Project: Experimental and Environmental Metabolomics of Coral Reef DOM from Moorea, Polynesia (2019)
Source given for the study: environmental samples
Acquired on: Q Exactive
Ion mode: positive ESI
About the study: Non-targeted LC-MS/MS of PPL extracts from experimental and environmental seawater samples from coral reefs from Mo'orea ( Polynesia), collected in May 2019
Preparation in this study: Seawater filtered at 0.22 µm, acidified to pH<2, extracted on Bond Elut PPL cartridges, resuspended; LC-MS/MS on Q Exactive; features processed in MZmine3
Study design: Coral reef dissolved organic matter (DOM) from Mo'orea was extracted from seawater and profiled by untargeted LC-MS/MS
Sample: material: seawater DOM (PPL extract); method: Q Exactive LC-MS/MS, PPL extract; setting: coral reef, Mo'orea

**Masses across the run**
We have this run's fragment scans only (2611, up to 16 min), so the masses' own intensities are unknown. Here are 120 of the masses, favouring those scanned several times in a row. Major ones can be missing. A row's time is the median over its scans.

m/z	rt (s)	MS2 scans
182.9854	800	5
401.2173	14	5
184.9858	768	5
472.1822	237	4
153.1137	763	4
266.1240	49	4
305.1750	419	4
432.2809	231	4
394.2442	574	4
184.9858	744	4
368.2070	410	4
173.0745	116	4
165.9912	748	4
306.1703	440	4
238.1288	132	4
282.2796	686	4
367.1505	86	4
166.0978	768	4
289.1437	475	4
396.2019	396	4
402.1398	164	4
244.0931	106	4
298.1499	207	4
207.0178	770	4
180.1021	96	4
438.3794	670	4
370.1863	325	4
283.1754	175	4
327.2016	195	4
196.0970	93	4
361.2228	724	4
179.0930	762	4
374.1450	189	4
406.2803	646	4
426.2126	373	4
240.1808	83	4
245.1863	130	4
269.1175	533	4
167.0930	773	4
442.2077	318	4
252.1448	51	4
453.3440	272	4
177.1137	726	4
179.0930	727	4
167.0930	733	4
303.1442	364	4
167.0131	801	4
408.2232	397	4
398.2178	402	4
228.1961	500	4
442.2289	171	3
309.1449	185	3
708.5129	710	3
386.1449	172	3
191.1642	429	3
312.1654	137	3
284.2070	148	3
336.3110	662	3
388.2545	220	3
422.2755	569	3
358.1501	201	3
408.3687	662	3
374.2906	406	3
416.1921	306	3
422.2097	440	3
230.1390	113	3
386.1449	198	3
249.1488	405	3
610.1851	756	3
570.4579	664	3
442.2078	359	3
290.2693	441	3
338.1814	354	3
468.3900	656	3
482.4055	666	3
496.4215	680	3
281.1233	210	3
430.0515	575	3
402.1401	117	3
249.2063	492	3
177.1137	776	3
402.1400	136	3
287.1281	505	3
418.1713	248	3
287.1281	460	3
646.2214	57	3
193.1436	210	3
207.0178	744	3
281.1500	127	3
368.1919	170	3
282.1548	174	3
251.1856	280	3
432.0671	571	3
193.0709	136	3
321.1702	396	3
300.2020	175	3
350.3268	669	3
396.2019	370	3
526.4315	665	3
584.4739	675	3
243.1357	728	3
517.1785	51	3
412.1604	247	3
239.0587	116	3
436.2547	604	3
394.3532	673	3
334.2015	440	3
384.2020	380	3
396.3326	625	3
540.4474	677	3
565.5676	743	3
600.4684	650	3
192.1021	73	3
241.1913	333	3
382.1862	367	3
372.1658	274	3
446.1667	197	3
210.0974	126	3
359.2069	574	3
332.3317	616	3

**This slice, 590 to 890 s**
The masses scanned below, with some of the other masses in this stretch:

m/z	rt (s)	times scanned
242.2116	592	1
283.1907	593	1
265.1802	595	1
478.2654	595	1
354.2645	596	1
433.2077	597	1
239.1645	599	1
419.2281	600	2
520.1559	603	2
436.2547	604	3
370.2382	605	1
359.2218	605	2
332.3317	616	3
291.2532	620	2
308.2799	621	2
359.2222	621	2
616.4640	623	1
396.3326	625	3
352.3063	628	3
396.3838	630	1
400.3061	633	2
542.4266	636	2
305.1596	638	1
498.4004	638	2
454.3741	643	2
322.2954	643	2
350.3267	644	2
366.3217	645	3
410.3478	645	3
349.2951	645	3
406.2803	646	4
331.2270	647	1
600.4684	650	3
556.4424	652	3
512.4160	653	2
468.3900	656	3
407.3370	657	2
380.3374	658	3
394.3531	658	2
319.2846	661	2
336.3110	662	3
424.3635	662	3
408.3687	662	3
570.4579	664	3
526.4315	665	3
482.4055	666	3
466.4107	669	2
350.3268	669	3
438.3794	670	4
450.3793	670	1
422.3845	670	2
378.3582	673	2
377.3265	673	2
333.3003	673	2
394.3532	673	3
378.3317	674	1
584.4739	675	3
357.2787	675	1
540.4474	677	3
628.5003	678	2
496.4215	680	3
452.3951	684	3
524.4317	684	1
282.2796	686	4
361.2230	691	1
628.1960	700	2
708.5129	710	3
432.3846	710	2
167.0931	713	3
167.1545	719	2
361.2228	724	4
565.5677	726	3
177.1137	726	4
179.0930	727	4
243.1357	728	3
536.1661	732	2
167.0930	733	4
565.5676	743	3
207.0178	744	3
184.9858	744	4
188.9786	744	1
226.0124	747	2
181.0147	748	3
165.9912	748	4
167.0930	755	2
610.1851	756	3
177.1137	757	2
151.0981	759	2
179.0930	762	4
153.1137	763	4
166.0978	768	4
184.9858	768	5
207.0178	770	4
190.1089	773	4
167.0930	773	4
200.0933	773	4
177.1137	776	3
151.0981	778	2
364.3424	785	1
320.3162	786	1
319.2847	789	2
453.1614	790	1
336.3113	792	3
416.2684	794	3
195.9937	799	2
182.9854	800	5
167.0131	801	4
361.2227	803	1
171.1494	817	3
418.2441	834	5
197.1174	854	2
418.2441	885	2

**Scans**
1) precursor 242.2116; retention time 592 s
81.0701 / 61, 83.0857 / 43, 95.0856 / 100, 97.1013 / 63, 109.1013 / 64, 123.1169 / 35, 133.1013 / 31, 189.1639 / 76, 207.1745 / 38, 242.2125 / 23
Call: The ion is C14H28NO2+.
Peaks:
- 81.0701 C6H9+ loss of C8H19NO2
- 83.0857 C6H11+ loss of C8H17NO2
- 95.0856 C7H11+ loss of C7H17NO2
- 97.1013 C7H13+ loss of C7H15NO2
- 109.1013 C8H13+ loss of C6H15NO2
- 123.1169 C9H15+ loss of C5H13NO2
- 133.1013 C10H13+
- 189.1639 C14H21+ loss of 2 H2O + NH3
- 207.1745 C14H23O+ loss of H2O + NH3
- 242.2125 C14H28NO2+ precursor

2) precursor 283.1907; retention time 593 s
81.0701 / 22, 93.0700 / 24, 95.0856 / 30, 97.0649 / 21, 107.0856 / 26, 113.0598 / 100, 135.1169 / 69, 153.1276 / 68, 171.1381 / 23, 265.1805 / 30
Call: The ion is C16H27O4+.
Peaks:
- 81.0701 C6H9+
- 93.0700 C7H9+ loss of C9H18O4
- 95.0856 C7H11+ loss of C9H16O4
- 97.0649 C6H9O+ loss of C10H18O3
- 107.0856 C8H11+ loss of C8H16O4
- 113.0598 C6H9O2+ loss of C10H18O2
- 135.1169 C10H15+ loss of C6H12O4
- 153.1276 C10H17O+ loss of C6H10O3
- 171.1381 C10H19O2+ loss of C6H8O2
- 265.1805 C16H25O3+ loss of H2O

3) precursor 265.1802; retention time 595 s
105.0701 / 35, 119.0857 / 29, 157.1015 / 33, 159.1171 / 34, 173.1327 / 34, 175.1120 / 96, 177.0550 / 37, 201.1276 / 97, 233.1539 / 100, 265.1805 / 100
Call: The ion is C16H25O3+.
Peaks:
- 105.0701 C8H9+ loss of C8H16O3
- 119.0857 C9H11+ loss of C7H14O3
- 159.1171 C12H15+ loss of C4H10O3
- 173.1327 C13H17+ loss of C3H8O3
- 175.1120 C12H15O+ loss of C4H10O2
- 201.1276 C14H17O+
- 233.1539 C15H21O2+ loss of CH4O
- 265.1805 C16H25O3+ precursor

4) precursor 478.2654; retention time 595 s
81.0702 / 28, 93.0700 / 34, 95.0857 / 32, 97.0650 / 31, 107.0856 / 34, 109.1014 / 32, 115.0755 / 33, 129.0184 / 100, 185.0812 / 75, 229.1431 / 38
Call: Likely formula C22H36O10 ([M+NH4]+, ion C22H40NO10+).
Peaks:
- 81.0702 C6H9+
- 93.0700 C7H9+
- 95.0857 C7H11+
- 97.0650 C6H9O+
- 107.0856 C8H11+
- 109.1014 C8H13+
- 115.0755 C6H11O2+
- 129.0184 C5H5O4+
- 185.0812 C9H13O4+
- 229.1431 C12H21O4+

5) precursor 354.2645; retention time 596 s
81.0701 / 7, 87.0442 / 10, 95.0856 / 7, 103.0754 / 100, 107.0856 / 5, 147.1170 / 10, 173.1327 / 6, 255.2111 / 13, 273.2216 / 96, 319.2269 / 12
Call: Likely formula C20H32O4 ([M+NH4]+, ion C20H36NO4+).
Peaks:
- 81.0701 C6H9+
- 87.0442 C4H7O2+
- 95.0856 C7H11+
- 103.0754 C5H11O2+
- 107.0856 C8H11+
- 147.1170 C11H15+
- 173.1327 C13H17+
- 255.2111 C19H27+
- 273.2216 C19H29O+
- 319.2269 C20H31O3+ loss of H2O + NH3

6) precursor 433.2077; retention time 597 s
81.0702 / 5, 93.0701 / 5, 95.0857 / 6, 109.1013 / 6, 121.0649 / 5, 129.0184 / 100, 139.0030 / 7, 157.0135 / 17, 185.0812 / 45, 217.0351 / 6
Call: Likely formula C20H32O10 ([M+H]+, ion C20H33O10+). Likely class: Carboxylic acids and derivatives.
Peaks:
- 81.0702 C6H9+
- 93.0701 C7H9+
- 95.0857 C7H11+
- 109.1013 C8H13+
- 121.0649 C8H9O+
- 129.0184 C5H5O4+
- 157.0135 C6H5O5+
- 185.0812 C9H13O4+
- 217.0351 C8H9O7+

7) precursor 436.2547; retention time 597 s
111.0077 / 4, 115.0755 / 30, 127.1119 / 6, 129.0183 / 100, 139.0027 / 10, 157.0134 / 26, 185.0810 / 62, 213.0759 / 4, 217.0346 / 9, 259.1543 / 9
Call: [M+NH4]+ of C20H34O9; a weak lead is CCCCOC(=O)COC(=O)CC(O)(CC(=O)OCCCC)C(=O)OCCCC or something close to it. Likely class: Carboxylic acids and derivatives.
Peaks:
- 115.0755 C6H11O2+
- 127.1119 C8H15O+
- 129.0183 C5H5O4+
- 157.0134 C6H5O5+
- 185.0810 C9H13O4+
- 217.0346 C8H9O7+
- 259.1543 C13H23O5+ loss of C7H15NO4

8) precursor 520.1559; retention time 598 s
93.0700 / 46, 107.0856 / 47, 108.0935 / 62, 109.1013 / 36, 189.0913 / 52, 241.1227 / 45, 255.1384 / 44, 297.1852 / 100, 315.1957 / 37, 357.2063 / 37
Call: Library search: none. Formula candidates: C19H32NNaO12P+, score 0.11. Small ions: 109.1013 C8H13+, 107.0856 C8H11+, 93.0700 C7H9+.

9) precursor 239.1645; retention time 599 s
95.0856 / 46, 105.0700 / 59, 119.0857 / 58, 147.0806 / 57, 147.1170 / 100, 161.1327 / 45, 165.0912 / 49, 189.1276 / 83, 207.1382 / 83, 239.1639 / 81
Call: The ion is C14H23O3+.
Peaks:
- 95.0856 C7H11+ loss of C7H12O3
- 105.0700 C8H9+ loss of C6H14O3
- 119.0857 C9H11+ loss of C5H12O3
- 147.1170 C11H15+ loss of C3H8O3
- 161.1327 C12H17+ loss of C2H6O3
- 165.0912 C10H13O2+ loss of C4H10O
- 189.1276 C13H17O+
- 207.1382 C13H19O2+ loss of CH4O
- 239.1639 C14H23O3+ precursor

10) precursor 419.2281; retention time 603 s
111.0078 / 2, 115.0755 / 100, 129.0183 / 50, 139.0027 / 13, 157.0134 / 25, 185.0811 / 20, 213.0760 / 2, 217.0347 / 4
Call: Appears at about the same time as scan 7, and the two masses fit one molecule, C20H34O9, as [M+NH4]+ there and [M+H]+ here. [M+H]+ of C20H34O9; a weak lead is CCCCOC(=O)COC(=O)CC(O)(CC(=O)OCCCC)C(=O)OCCCC or something close to it. Likely class: Carboxylic acids and derivatives.
Peaks:
- 115.0755 C6H11O2+
- 129.0183 C5H5O4+
- 157.0134 C6H5O5+
- 185.0811 C9H13O4+
- 217.0347 C8H9O7+

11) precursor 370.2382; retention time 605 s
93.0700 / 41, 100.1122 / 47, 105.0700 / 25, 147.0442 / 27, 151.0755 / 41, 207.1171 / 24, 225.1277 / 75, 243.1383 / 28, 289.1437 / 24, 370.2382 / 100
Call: The ion is C23H32NO3+.
Peaks:
- 93.0700 C7H9+
- 100.1122 C6H14N+
- 105.0700 C8H9+
- 147.0442 C9H7O2+
- 151.0755 C9H11O2+
- 207.1171 C16H15+ loss of C7H17NO3
- 225.1277 C16H17O+ loss of C7H15NO2
- 243.1383 C16H19O2+ loss of C7H13NO
- 370.2382 C23H32NO3+ precursor

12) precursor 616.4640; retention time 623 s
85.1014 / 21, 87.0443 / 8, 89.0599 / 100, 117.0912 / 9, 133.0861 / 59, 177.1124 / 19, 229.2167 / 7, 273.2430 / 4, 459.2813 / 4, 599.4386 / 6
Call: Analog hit: Polidocanol | CCCCCCCCCCCCOCCOCCOCCOCCOCCOCCOCCOCCOCCO | [M+NH4]+ | delta +15.9949 | +O. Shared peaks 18, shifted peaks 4. Likely C30H62O11, observed as [M+NH4]+. Likely change: an extra oxygen (hydroxylated or oxidized form). The scaffold is a hypothesis.
Peaks:
- 85.1014 C6H13+
- 87.0443 C4H7O2+
- 89.0599 C4H9O2+
- 117.0912 C6H13O2+
- 133.0861 C6H13O3+
- 177.1124 C8H17O4+
- 229.2167 C14H29O2+
- 273.2430 C16H33O3+
- 599.4386 C30H63O11+ loss of NH3

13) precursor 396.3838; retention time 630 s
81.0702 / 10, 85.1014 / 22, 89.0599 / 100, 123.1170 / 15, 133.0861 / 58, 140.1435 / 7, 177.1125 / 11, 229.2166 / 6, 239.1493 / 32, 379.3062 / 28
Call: Best ion formula, uncertain: C25H50NO2+.
Peaks:
- 81.0702 C6H9+
- 85.1014 C6H13+
- 123.1170 C9H15+
- 140.1435 C9H18N+
- 229.2166 C14H29O2+ loss of C11H21N

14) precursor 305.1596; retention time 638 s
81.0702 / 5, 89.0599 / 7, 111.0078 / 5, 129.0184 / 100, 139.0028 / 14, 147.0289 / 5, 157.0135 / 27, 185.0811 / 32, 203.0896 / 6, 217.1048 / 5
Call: Likely formula C14H24O7 ([M+H]+, ion C14H25O7+). Likely class: Carboxylic acids and derivatives.
Peaks:
- 81.0702 C6H9+
- 89.0599 C4H9O2+
- 111.0078 C5H3O3+
- 129.0184 C5H5O4+ loss of C9H20O3
- 147.0289 C5H7O5+ loss of C9H18O2
- 157.0135 C6H5O5+
- 185.0811 C9H13O4+ loss of C5H12O3
Candidates for C14H24O7 [M+H]+, with the chance of each:
- 5-butoxy-3-butoxycarbonyl-3-hydroxy-5-oxopentanoic acid, CCCCOC(=O)CC(O)(CC(=O)O)C(=O)OCCCC, p=0.16
- 1,3-Dibutyl citrate, CCCCOC(=O)CC(O)(CC(=O)OCCCC)C(=O)O, p=0.05
- something else, p=0.79

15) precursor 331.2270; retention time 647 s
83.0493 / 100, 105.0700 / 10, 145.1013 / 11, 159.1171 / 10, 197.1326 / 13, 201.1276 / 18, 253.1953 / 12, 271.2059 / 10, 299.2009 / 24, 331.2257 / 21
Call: The ion is C21H31O3+.
Peaks:
- 83.0493 C5H7O+
- 105.0700 C8H9+
- 145.1013 C11H13+ loss of C10H18O3
- 159.1171 C12H15+ loss of C9H16O3
- 197.1326 C15H17+ loss of C6H14O3
- 201.1276 C14H17O+ loss of C7H14O2
- 253.1953 C19H25+ loss of C2H6O3
- 271.2059 C19H27O+ loss of C2H4O2
- 299.2009 C20H27O2+ loss of CH4O
- 331.2257 C21H31O3+ precursor

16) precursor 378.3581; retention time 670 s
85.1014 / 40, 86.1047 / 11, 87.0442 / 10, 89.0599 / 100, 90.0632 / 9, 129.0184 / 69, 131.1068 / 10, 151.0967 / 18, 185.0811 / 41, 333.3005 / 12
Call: [M+NH4]+ of C21H44O4; a weak lead is 2-[2-(2-pentadecoxyethoxy)ethoxy]ethanol, CCCCCCCCCCCCCCCOCCOCCOCCO or something close to it. Likely class: Organooxygen compounds.
Peaks:
- 85.1014 C6H13+
- 87.0442 C4H7O2+
- 131.1068 C7H15O2+
- 151.0967 C6H15O4+
- 333.3005 C19H41O4+ loss of C2H7N
Candidates for C21H44O4 [M+NH4]+, with the chance of each:
- 2-[2-(2-pentadecoxyethoxy)ethoxy]ethanol, CCCCCCCCCCCCCCCOCCOCCOCCO, p=0.28
- something else, p=0.72

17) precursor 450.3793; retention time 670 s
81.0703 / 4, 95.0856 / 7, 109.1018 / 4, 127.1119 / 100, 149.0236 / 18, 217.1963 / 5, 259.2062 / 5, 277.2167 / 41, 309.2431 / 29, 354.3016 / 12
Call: Best ion formula, uncertain: C24H52NO6+.
Peaks:
- 95.0856 C7H11+
- 127.1119 C8H15O+
- 217.1963 C16H25+
- 354.3016 C21H40NO3+

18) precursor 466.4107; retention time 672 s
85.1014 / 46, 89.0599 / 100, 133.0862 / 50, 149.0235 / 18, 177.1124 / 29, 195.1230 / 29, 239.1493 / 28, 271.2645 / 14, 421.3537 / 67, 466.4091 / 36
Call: [M+NH4]+ of C25H52O6; a weak lead is CCCCCCCCCCCCCCCOCCOCCOCCOCCOCCO or something close to it. Likely class: Organooxygen compounds.
Peaks:
- 85.1014 C6H13+
- 195.1230 C8H19O5+
- 239.1493 C10H23O6+
- 421.3537 C23H49O6+ loss of C2H7N
- 466.4091 C25H56NO6+ precursor
Candidates for C25H52O6 [M+NH4]+, with the chance of each:
- CCCCCCCCCCCCCCCOCCOCCOCCOCCOCCO, p=0.44
- something else, p=0.56

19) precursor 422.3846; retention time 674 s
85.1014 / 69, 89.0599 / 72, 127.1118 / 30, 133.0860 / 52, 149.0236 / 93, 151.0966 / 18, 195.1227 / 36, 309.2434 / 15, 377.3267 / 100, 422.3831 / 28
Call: [M+NH4]+ of C23H48O5; a weak lead is 2-[2-[2-(2-pentadecoxyethoxy)ethoxy]ethoxy]ethanol, CCCCCCCCCCCCCCCOCCOCCOCCOCCO or something close to it. Likely class: Organooxygen compounds.
Peaks:
- 85.1014 C6H13+
- 127.1118 C8H15O+
- 151.0966 C6H15O4+
- 195.1227 C8H19O5+
- 377.3267 C21H45O5+ loss of C2H7N
- 422.3831 C23H52NO5+ precursor
Candidates for C23H48O5 [M+NH4]+, with the chance of each:
- 2-[2-[2-(2-pentadecoxyethoxy)ethoxy]ethoxy]ethanol, CCCCCCCCCCCCCCCOCCOCCOCCOCCO, p=0.07
- CCCCCCCCCCCCOCCOCCOCCOCCOC(C)C, p=0.05
- something else, p=0.88

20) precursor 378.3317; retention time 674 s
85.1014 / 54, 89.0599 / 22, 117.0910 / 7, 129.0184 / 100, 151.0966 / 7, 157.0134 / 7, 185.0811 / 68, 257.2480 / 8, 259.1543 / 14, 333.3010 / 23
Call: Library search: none. Formula: undetermined. Small ions: 157.0134 C6H5O5+, 151.0966 C6H15O4+, 129.0184 C5H5O4+, 117.0910 C6H13O2+, 89.0599 C4H9O2+, 85.1014 C6H13+. Commonly read as 89.0599 (polyethylene glycol unit), though other structures fit.

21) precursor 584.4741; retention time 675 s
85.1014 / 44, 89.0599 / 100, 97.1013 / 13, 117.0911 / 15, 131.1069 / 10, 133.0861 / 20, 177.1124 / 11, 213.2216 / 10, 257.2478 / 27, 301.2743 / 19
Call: [M+NH4]+ of C30H62O9; a weak lead is CCCCCCCCOCCOCCOCCOCCOCCOCCOCCOCCOCCCCCC or something close to it. Likely class: Organooxygen compounds.
Peaks:
- 85.1014 C6H13+
- 89.0599 C4H9O2+
- 97.1013 C7H13+
- 117.0911 C6H13O2+
- 131.1069 C7H15O2+
- 133.0861 C6H13O3+
- 177.1124 C8H17O4+
- 213.2216 C14H29O+
- 257.2478 C16H33O2+
- 301.2743 C18H37O3+

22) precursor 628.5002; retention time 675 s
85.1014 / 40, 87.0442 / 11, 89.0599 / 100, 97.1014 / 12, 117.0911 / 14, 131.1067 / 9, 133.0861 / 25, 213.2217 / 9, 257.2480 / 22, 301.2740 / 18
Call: [M+NH4]+ of C32H66O10; a weak lead is CCCCCCCCCCCCCCOCCOCCOCCOCCOCCOCCOCCOCCOCCO or something close to it. Likely class: Organooxygen compounds.
Peaks:
- 85.1014 C6H13+
- 87.0442 C4H7O2+
- 89.0599 C4H9O2+
- 97.1014 C7H13+
- 117.0911 C6H13O2+
- 131.1067 C7H15O2+
- 133.0861 C6H13O3+
- 213.2217 C14H29O+
- 257.2480 C16H33O2+
- 301.2740 C18H37O3+

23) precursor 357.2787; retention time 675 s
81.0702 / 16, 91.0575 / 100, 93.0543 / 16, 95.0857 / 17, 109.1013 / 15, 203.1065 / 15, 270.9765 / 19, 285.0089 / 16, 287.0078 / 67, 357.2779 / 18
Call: The ion is C24H37O2+. This scan alone may not settle the call.

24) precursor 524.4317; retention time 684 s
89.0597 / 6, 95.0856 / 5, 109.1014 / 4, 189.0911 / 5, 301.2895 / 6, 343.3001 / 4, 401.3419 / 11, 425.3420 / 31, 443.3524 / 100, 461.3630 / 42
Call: Likely formula C31H54O5 ([M+NH4]+, ion C31H58NO5+).
Peaks:
- 95.0856 C7H11+
- 109.1014 C8H13+
- 189.0911 C12H13O2+
- 301.2895 C22H37+
- 425.3420 C29H45O2+
- 443.3524 C29H47O3+
- 461.3630 C29H49O4+

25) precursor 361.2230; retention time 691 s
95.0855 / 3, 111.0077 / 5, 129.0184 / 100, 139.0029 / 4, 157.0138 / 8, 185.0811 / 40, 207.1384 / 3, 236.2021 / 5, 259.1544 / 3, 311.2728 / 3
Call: Likely Tributyl citrate, CCCCOC(=O)CC(O)(CC(=O)OCCCC)C(=O)OCCCC (C18H32O7, [M+H]+). Likely class: Carboxylic acids and derivatives.
Peaks:
- 111.0077 C5H3O3+
- 129.0184 C5H5O4+
- 157.0138 C6H5O5+
- 185.0811 C9H13O4+ loss of C9H20O3
Candidates for C18H32O7 [M+H]+, with the chance of each:
- Tributyl citrate, CCCCOC(=O)CC(O)(CC(=O)OCCCC)C(=O)OCCCC, p=0.79
- tris(2-methylpropyl) 2-hydroxypropane-1,2,3-tricarboxylate, CC(C)COC(=O)CC(O)(CC(=O)OCC(C)C)C(=O)OCC(C)C, p=0.05
- something else, p=0.16

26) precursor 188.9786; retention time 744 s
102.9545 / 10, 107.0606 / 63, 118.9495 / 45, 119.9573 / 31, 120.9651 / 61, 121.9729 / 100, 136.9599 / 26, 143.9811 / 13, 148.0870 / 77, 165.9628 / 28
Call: Likely inorganic or metal-containing ion.

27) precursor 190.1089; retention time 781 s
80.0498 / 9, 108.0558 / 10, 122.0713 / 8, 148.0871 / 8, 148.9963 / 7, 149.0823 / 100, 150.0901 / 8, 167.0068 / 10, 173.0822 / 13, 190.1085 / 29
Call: The ion is C9H12N5+.
Peaks:
- 80.0498 C5H6N+ loss of C4H6N4
- 108.0558 C5H6N3+ loss of C4H6N2
- 122.0713 C6H8N3+ loss of C3H4N2
- 148.0871 C8H10N3+ loss of CH2N2
- 149.0823 C7H9N4+ loss of C2H3N
- 173.0822 C9H9N4+ loss of NH3
- 190.1085 C9H12N5+ precursor

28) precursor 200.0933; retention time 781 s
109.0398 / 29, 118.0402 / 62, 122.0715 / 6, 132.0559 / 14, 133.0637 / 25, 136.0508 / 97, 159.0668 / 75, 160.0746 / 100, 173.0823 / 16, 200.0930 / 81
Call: The ion is C10H10N5+.
Peaks:
- 118.0402 C6H4N3+ loss of C4H6N2
- 122.0715 C6H8N3+ loss of C4H2N2
- 132.0559 C7H6N3+ loss of C3H4N2
- 133.0637 C7H7N3+•
- 159.0668 C8H7N4+ loss of C2H3N
- 160.0746 C8H8N4+•
- 173.0823 C9H9N4+ loss of HCN
- 200.0930 C10H10N5+ precursor

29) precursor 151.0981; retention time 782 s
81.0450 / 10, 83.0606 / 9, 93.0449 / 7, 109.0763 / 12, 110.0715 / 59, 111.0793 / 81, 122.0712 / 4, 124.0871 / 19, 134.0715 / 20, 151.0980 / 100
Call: The ion is C7H11N4+.
Peaks:
- 81.0450 C4H5N2+ loss of C3H6N2
- 83.0606 C4H7N2+ loss of C3H4N2
- 93.0449 C5H5N2+ loss of C2H6N2
- 109.0763 C6H9N2+ loss of CH2N2
- 110.0715 C5H8N3+ loss of C2H3N
- 122.0712 C6H8N3+ loss of CH3N
- 124.0871 C6H10N3+ loss of HCN
- 134.0715 C7H8N3+ loss of NH3
- 151.0980 C7H11N4+ precursor

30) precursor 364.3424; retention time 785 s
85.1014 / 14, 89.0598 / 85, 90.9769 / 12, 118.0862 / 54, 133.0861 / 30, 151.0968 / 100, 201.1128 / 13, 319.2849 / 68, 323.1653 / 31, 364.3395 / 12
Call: Best ion formula, uncertain: C20H46NO4+. Likely class: Organooxygen compounds.
Peaks:
- 85.1014 C6H13+
- 151.0968 C6H15O4+
- 319.2849 C18H39O4+ loss of C2H7N
- 364.3395 C20H46NO4+ precursor

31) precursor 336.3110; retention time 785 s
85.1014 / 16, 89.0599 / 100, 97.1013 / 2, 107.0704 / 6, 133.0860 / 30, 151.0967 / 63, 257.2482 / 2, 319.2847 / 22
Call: Likely Triethylene Glycol Monododecyl Ether, CCCCCCCCCCCCOCCOCCOCCO or a close isomer (C18H38O4, [M+NH4]+). Likely class: Organooxygen compounds.
Peaks:
- 85.1014 C6H13+
- 107.0704 C4H11O3+
- 151.0967 C6H15O4+ loss of C12H27N
- 319.2847 C18H39O4+ loss of NH3

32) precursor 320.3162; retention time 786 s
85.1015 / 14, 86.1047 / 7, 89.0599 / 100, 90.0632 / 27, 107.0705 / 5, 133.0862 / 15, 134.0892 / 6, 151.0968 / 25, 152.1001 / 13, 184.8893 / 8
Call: Best ion formula, uncertain: C18H42NO3+. This spectrum alone may not be enough to confirm it.
Peaks:
- 85.1015 C6H13+
- 107.0705 C4H11O3+
Candidates for C18H38O3 [M+NH4]+, with the chance of each:
- 2-(2-tetradecoxyethoxy)ethanol, CCCCCCCCCCCCCCOCCOCCO, p=0.33
- something else, p=0.67

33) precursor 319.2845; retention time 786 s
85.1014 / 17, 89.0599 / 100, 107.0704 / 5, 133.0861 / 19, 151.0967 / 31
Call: Elutes with scan 31, and together they fit one molecule, C18H38O4, as [M+NH4]+ there and [M+H]+ here. That would make the ion C18H39O4+.
Peaks:
- 85.1014 C6H13+
- 107.0704 C4H11O3+
- 151.0967 C6H15O4+ loss of C12H24

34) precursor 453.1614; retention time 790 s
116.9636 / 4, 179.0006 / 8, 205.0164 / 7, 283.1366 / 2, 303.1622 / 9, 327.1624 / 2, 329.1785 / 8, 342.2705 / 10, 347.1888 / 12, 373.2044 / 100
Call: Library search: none. Formula candidates: C19H33O8S2+, score 0.39; C22H30ClN2O4S+, score 0.20. Losses from the precursor: SO3 to 373.2044.

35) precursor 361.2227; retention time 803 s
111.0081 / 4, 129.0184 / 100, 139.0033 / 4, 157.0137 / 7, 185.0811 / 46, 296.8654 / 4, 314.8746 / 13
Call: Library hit: Tributyl citrate; C18H32O7; [M+H]+; CCCCOC(=O)CC(O)(CC(=O)OCCCC)C(=O)OCCCC. Belongs to Organic acids and derivatives / Carboxylic acids and derivatives.
Peaks:
- 111.0081 C5H3O3+
- 129.0184 C5H5O4+
- 157.0137 C6H5O5+
- 185.0811 C9H13O4+ loss of C9H20O3

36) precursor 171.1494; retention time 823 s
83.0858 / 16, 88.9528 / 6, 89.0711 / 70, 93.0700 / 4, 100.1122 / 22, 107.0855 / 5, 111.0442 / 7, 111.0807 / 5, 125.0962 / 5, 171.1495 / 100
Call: Likely formula C9H18N2O ([M+H]+, ion C9H19N2O+).
Peaks:
- 83.0858 C6H11+ loss of C3H8N2O
- 89.0711 C3H9N2O+ loss of C6H10
- 93.0700 C7H9+
- 100.1122 C6H14N+ loss of C3H5NO
- 107.0855 C8H11+
- 111.0807 C7H11O+ loss of C2H8N2
- 125.0962 C8H13O+ loss of CH6N2
- 171.1495 C9H19N2O+ precursor

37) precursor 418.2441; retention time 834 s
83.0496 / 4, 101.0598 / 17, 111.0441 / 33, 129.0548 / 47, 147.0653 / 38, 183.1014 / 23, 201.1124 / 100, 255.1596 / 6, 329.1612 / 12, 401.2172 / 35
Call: C20H32O8, [M+NH4]+: (AA-BD)2 cylic or an isomer (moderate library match). O=C1CCCCC(=O)OCCCCOC(=O)CCCCC(=O)OCCCCO1.
Peaks:
- 83.0496 C5H7O+
- 101.0598 C5H9O2+
- 111.0441 C6H7O2+
- 129.0548 C6H9O3+
- 147.0653 C6H11O4+
- 183.1014 C10H15O3+
- 201.1124 C10H17O4+
- 255.1596 C14H23O4+ loss of C6H13NO4
- 401.2172 C20H33O8+ loss of NH3

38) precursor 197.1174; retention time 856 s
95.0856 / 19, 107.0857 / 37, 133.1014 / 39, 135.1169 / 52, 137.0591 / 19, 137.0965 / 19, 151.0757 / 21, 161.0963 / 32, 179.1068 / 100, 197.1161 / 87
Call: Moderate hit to Loliolide, CC1(C)CC(O)CC2(C)OC(=O)C=C12; C11H16O3 as [M+H]+. The formula is firmer than the structure. Class: Organoheterocyclic compounds / Benzofurans.
Peaks:
- 95.0856 C7H11+ loss of C4H6O3
- 107.0857 C8H11+ loss of C3H6O3
- 133.1014 C10H13+ loss of CH2O2 + H2O
- 135.1169 C10H15+ loss of CH2O3
- 137.0591 C8H9O2+ loss of C3H8O
- 137.0965 C9H13O+ loss of C2H4O2
- 151.0757 C9H11O2+ loss of C2H6O
- 161.0963 C11H13O+ loss of 2 H2O
- 179.1068 C11H15O2+ loss of H2O
- 197.1161 C11H17O3+ precursor

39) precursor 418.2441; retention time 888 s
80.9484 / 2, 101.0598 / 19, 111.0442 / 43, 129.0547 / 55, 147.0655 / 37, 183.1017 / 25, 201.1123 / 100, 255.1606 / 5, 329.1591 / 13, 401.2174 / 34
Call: Level 3: C20H32O8 | [M+NH4]+ | (AA-BD)2 cylic or isomer | O=C1CCCCC(=O)OCCCCOC(=O)CCCCC(=O)OCCCCO1.
Peaks:
- 101.0598 C5H9O2+
- 111.0442 C6H7O2+
- 129.0547 C6H9O3+
- 147.0655 C6H11O4+
- 183.1017 C10H15O3+
- 201.1123 C10H17O4+
- 401.2174 C20H33O8+ loss of NH3

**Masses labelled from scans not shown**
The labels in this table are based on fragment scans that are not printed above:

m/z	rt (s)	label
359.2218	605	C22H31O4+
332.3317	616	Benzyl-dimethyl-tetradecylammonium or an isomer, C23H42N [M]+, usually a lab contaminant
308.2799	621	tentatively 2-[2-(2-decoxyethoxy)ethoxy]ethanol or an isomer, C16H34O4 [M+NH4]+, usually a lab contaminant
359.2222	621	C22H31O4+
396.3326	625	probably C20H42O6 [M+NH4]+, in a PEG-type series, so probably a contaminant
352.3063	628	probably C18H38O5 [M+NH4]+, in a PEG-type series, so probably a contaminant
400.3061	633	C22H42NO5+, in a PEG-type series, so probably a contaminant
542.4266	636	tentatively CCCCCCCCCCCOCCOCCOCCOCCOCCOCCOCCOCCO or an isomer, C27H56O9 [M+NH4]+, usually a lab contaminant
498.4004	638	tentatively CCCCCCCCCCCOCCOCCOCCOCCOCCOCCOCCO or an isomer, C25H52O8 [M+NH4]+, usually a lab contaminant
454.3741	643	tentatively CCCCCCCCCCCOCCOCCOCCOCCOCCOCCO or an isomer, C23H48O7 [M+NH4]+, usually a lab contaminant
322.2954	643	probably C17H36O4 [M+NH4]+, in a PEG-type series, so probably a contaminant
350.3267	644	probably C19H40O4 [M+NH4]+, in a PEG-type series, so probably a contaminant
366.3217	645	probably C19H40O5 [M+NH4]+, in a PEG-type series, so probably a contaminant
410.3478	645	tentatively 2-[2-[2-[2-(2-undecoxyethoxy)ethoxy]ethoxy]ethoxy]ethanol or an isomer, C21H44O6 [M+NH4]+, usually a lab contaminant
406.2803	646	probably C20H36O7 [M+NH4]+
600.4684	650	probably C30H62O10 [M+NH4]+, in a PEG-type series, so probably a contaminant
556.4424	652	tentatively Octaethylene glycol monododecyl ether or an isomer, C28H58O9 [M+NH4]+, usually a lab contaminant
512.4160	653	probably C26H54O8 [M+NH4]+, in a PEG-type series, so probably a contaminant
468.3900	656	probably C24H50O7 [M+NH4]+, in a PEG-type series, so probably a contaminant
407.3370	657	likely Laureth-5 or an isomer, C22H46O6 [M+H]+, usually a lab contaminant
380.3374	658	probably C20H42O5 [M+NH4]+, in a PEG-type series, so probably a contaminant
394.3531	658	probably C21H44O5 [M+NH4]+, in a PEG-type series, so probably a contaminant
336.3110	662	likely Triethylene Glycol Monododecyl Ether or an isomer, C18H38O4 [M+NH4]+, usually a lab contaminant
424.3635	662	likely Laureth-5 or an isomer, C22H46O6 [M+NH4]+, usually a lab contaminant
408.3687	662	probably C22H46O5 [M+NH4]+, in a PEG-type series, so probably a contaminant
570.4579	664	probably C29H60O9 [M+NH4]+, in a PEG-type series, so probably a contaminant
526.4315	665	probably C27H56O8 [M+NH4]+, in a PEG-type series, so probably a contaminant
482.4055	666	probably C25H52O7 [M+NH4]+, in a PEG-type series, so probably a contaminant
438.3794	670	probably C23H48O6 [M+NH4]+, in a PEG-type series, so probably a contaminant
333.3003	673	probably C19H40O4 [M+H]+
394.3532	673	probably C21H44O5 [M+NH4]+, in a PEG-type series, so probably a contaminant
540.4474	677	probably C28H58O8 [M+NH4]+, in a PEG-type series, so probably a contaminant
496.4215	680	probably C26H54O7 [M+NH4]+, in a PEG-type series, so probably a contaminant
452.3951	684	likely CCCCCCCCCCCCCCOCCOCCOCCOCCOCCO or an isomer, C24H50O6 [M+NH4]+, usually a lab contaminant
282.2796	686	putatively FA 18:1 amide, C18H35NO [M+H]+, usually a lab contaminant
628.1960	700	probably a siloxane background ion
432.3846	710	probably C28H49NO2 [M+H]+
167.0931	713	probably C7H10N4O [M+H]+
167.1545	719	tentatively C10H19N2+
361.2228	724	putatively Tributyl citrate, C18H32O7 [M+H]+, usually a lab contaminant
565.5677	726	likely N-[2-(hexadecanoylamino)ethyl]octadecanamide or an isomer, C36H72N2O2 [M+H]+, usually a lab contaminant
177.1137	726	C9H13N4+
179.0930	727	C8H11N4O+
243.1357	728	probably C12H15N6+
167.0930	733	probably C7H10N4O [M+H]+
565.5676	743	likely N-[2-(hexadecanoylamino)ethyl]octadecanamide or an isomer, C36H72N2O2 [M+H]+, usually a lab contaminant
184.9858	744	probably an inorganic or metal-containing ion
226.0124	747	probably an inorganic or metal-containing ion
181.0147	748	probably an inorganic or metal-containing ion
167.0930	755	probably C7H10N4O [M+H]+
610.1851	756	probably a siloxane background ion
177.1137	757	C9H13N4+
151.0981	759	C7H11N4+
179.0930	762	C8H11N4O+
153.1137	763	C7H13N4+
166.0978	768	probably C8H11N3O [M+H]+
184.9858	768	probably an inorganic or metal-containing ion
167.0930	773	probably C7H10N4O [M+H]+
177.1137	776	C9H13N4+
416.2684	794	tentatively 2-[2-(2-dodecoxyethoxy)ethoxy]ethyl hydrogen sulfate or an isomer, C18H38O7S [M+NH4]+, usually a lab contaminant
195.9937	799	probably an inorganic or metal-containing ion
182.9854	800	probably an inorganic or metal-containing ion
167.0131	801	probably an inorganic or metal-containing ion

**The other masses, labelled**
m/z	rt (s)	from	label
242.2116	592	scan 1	C14H28NO2+
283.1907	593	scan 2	C16H27O4+
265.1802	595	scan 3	C16H25O3+
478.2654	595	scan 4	probably C22H36O10 [M+NH4]+
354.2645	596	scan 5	probably C20H32O4 [M+NH4]+
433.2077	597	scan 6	probably C20H32O10 [M+H]+
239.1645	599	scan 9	C14H23O3+
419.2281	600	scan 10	tentatively CCCCOC(=O)COC(=O)CC(O)(CC(=O)OCCCC)C(=O)OCCCC or an isomer, C20H34O9 [M+H]+, usually a lab contaminant
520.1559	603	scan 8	unknown
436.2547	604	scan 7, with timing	probably [M+NH4]+ of the molecule that gives 419.2281 (C20H34O9), usually a lab contaminant
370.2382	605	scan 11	C23H32NO3+
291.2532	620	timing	probably [M+H]+ of the molecule that gives 308.2799 (tentatively 2-[2-(2-decoxyethoxy)ethoxy]ethanol or an isomer), usually a lab contaminant
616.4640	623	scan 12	probably C30H62O11 [M+NH4]+, in a PEG-type series, so probably a contaminant
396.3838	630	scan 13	tentatively C25H50NO2+
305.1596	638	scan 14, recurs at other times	probably C14H24O7 [M+H]+ (perhaps background, or a peak's tail)
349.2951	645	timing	probably [M+H]+ of the molecule that gives 366.3217 (C19H40O5), in a PEG-type series, so probably a contaminant
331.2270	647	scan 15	C21H31O3+
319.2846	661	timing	probably [M+H]+ of the molecule that gives 336.3110 (likely Triethylene Glycol Monododecyl Ether or an isomer), usually a lab contaminant
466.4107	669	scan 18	tentatively CCCCCCCCCCCCCCCOCCOCCOCCOCCOCCO or an isomer, C25H52O6 [M+NH4]+, usually a lab contaminant
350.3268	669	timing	probably [M+NH4]+ of the molecule that gives 333.3003 (C19H40O4)
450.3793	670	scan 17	tentatively C24H52NO6+
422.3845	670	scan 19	tentatively 2-[2-[2-(2-pentadecoxyethoxy)ethoxy]ethoxy]ethanol or an isomer, C23H48O5 [M+NH4]+, usually a lab contaminant
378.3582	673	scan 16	tentatively 2-[2-(2-pentadecoxyethoxy)ethoxy]ethanol or an isomer, C21H44O4 [M+NH4]+, usually a lab contaminant
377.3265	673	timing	probably [M+H]+ of the molecule that gives 394.3532 (C21H44O5), in a PEG-type series, so probably a contaminant
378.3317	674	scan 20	unknown
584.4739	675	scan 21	tentatively CCCCCCCCOCCOCCOCCOCCOCCOCCOCCOCCOCCCCCC or an isomer, C30H62O9 [M+NH4]+, usually a lab contaminant
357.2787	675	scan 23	probably C24H37O2+
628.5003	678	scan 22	tentatively CCCCCCCCCCCCCCOCCOCCOCCOCCOCCOCCOCCOCCOCCO or an isomer, C32H66O10 [M+NH4]+, usually a lab contaminant
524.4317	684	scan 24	probably C31H54O5 [M+NH4]+
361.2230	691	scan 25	likely Tributyl citrate, C18H32O7 [M+H]+, usually a lab contaminant
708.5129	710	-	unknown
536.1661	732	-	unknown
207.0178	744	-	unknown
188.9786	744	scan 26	probably an inorganic or metal-containing ion
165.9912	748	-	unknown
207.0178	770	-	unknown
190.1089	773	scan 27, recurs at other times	C9H12N5+ (perhaps background, or a peak's tail)
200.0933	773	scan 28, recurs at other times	C10H10N5+ (perhaps background, or a peak's tail)
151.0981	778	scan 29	C7H11N4+
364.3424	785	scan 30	tentatively C20H46NO4+
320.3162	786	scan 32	tentatively C18H42NO3+
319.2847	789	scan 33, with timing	probably [M+H]+ of the molecule that gives 336.3113 (likely Triethylene Glycol Monododecyl Ether or an isomer), usually a lab contaminant
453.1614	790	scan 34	unknown
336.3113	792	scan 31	likely Triethylene Glycol Monododecyl Ether or an isomer, C18H38O4 [M+NH4]+, usually a lab contaminant
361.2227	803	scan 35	putatively Tributyl citrate, C18H32O7 [M+H]+, usually a lab contaminant
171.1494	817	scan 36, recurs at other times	probably C9H18N2O [M+H]+ (perhaps background, or a peak's tail)
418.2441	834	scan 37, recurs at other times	tentatively (AA-BD)2 cylic or an isomer, C20H32O8 [M+NH4]+, usually a lab contaminant (perhaps background, or a peak's tail)
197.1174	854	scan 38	tentatively Loliolide or an isomer, C11H16O3 [M+H]+
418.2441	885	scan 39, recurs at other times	tentatively (AA-BD)2 cylic or an isomer, C20H32O8 [M+NH4]+, usually a lab contaminant (perhaps background, or a peak's tail)

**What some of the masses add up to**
- At 600 s, 2 masses probably come from one molecule, tentatively CCCCOC(=O)COC(=O)CC(O)(CC(=O)OCCCC)C(=O)OCCCC or an isomer (C20H34O9), usually a lab contaminant: 419.2281 [M+H]+ and 436.2547 [M+NH4]+.
- At 621 s, 2 masses probably come from one molecule, tentatively 2-[2-(2-decoxyethoxy)ethoxy]ethanol or an isomer (C16H34O4), usually a lab contaminant: 308.2799 [M+NH4]+ and 291.2532 [M+H]+.
- At 645 s, 2 masses probably come from one molecule, C19H40O5, in a PEG-type series, so probably a contaminant: 366.3217 [M+NH4]+ and 349.2951 [M+H]+.
- At 662 s, 2 masses probably come from one molecule, likely Triethylene Glycol Monododecyl Ether or an isomer (C18H38O4), usually a lab contaminant: 336.3110 [M+NH4]+ and 319.2846 [M+H]+.
- At 673 s, 2 masses probably come from one molecule, C19H40O4: 333.3003 [M+H]+ and 350.3268 [M+NH4]+.
- At 673 s, 2 masses probably come from one molecule, C21H44O5, in a PEG-type series, so probably a contaminant: 394.3532 [M+NH4]+ and 377.3265 [M+H]+.
- At 792 s, 2 masses probably come from one molecule, likely Triethylene Glycol Monododecyl Ether or an isomer (C18H38O4), usually a lab contaminant: 336.3113 [M+NH4]+ and 319.2847 [M+H]+.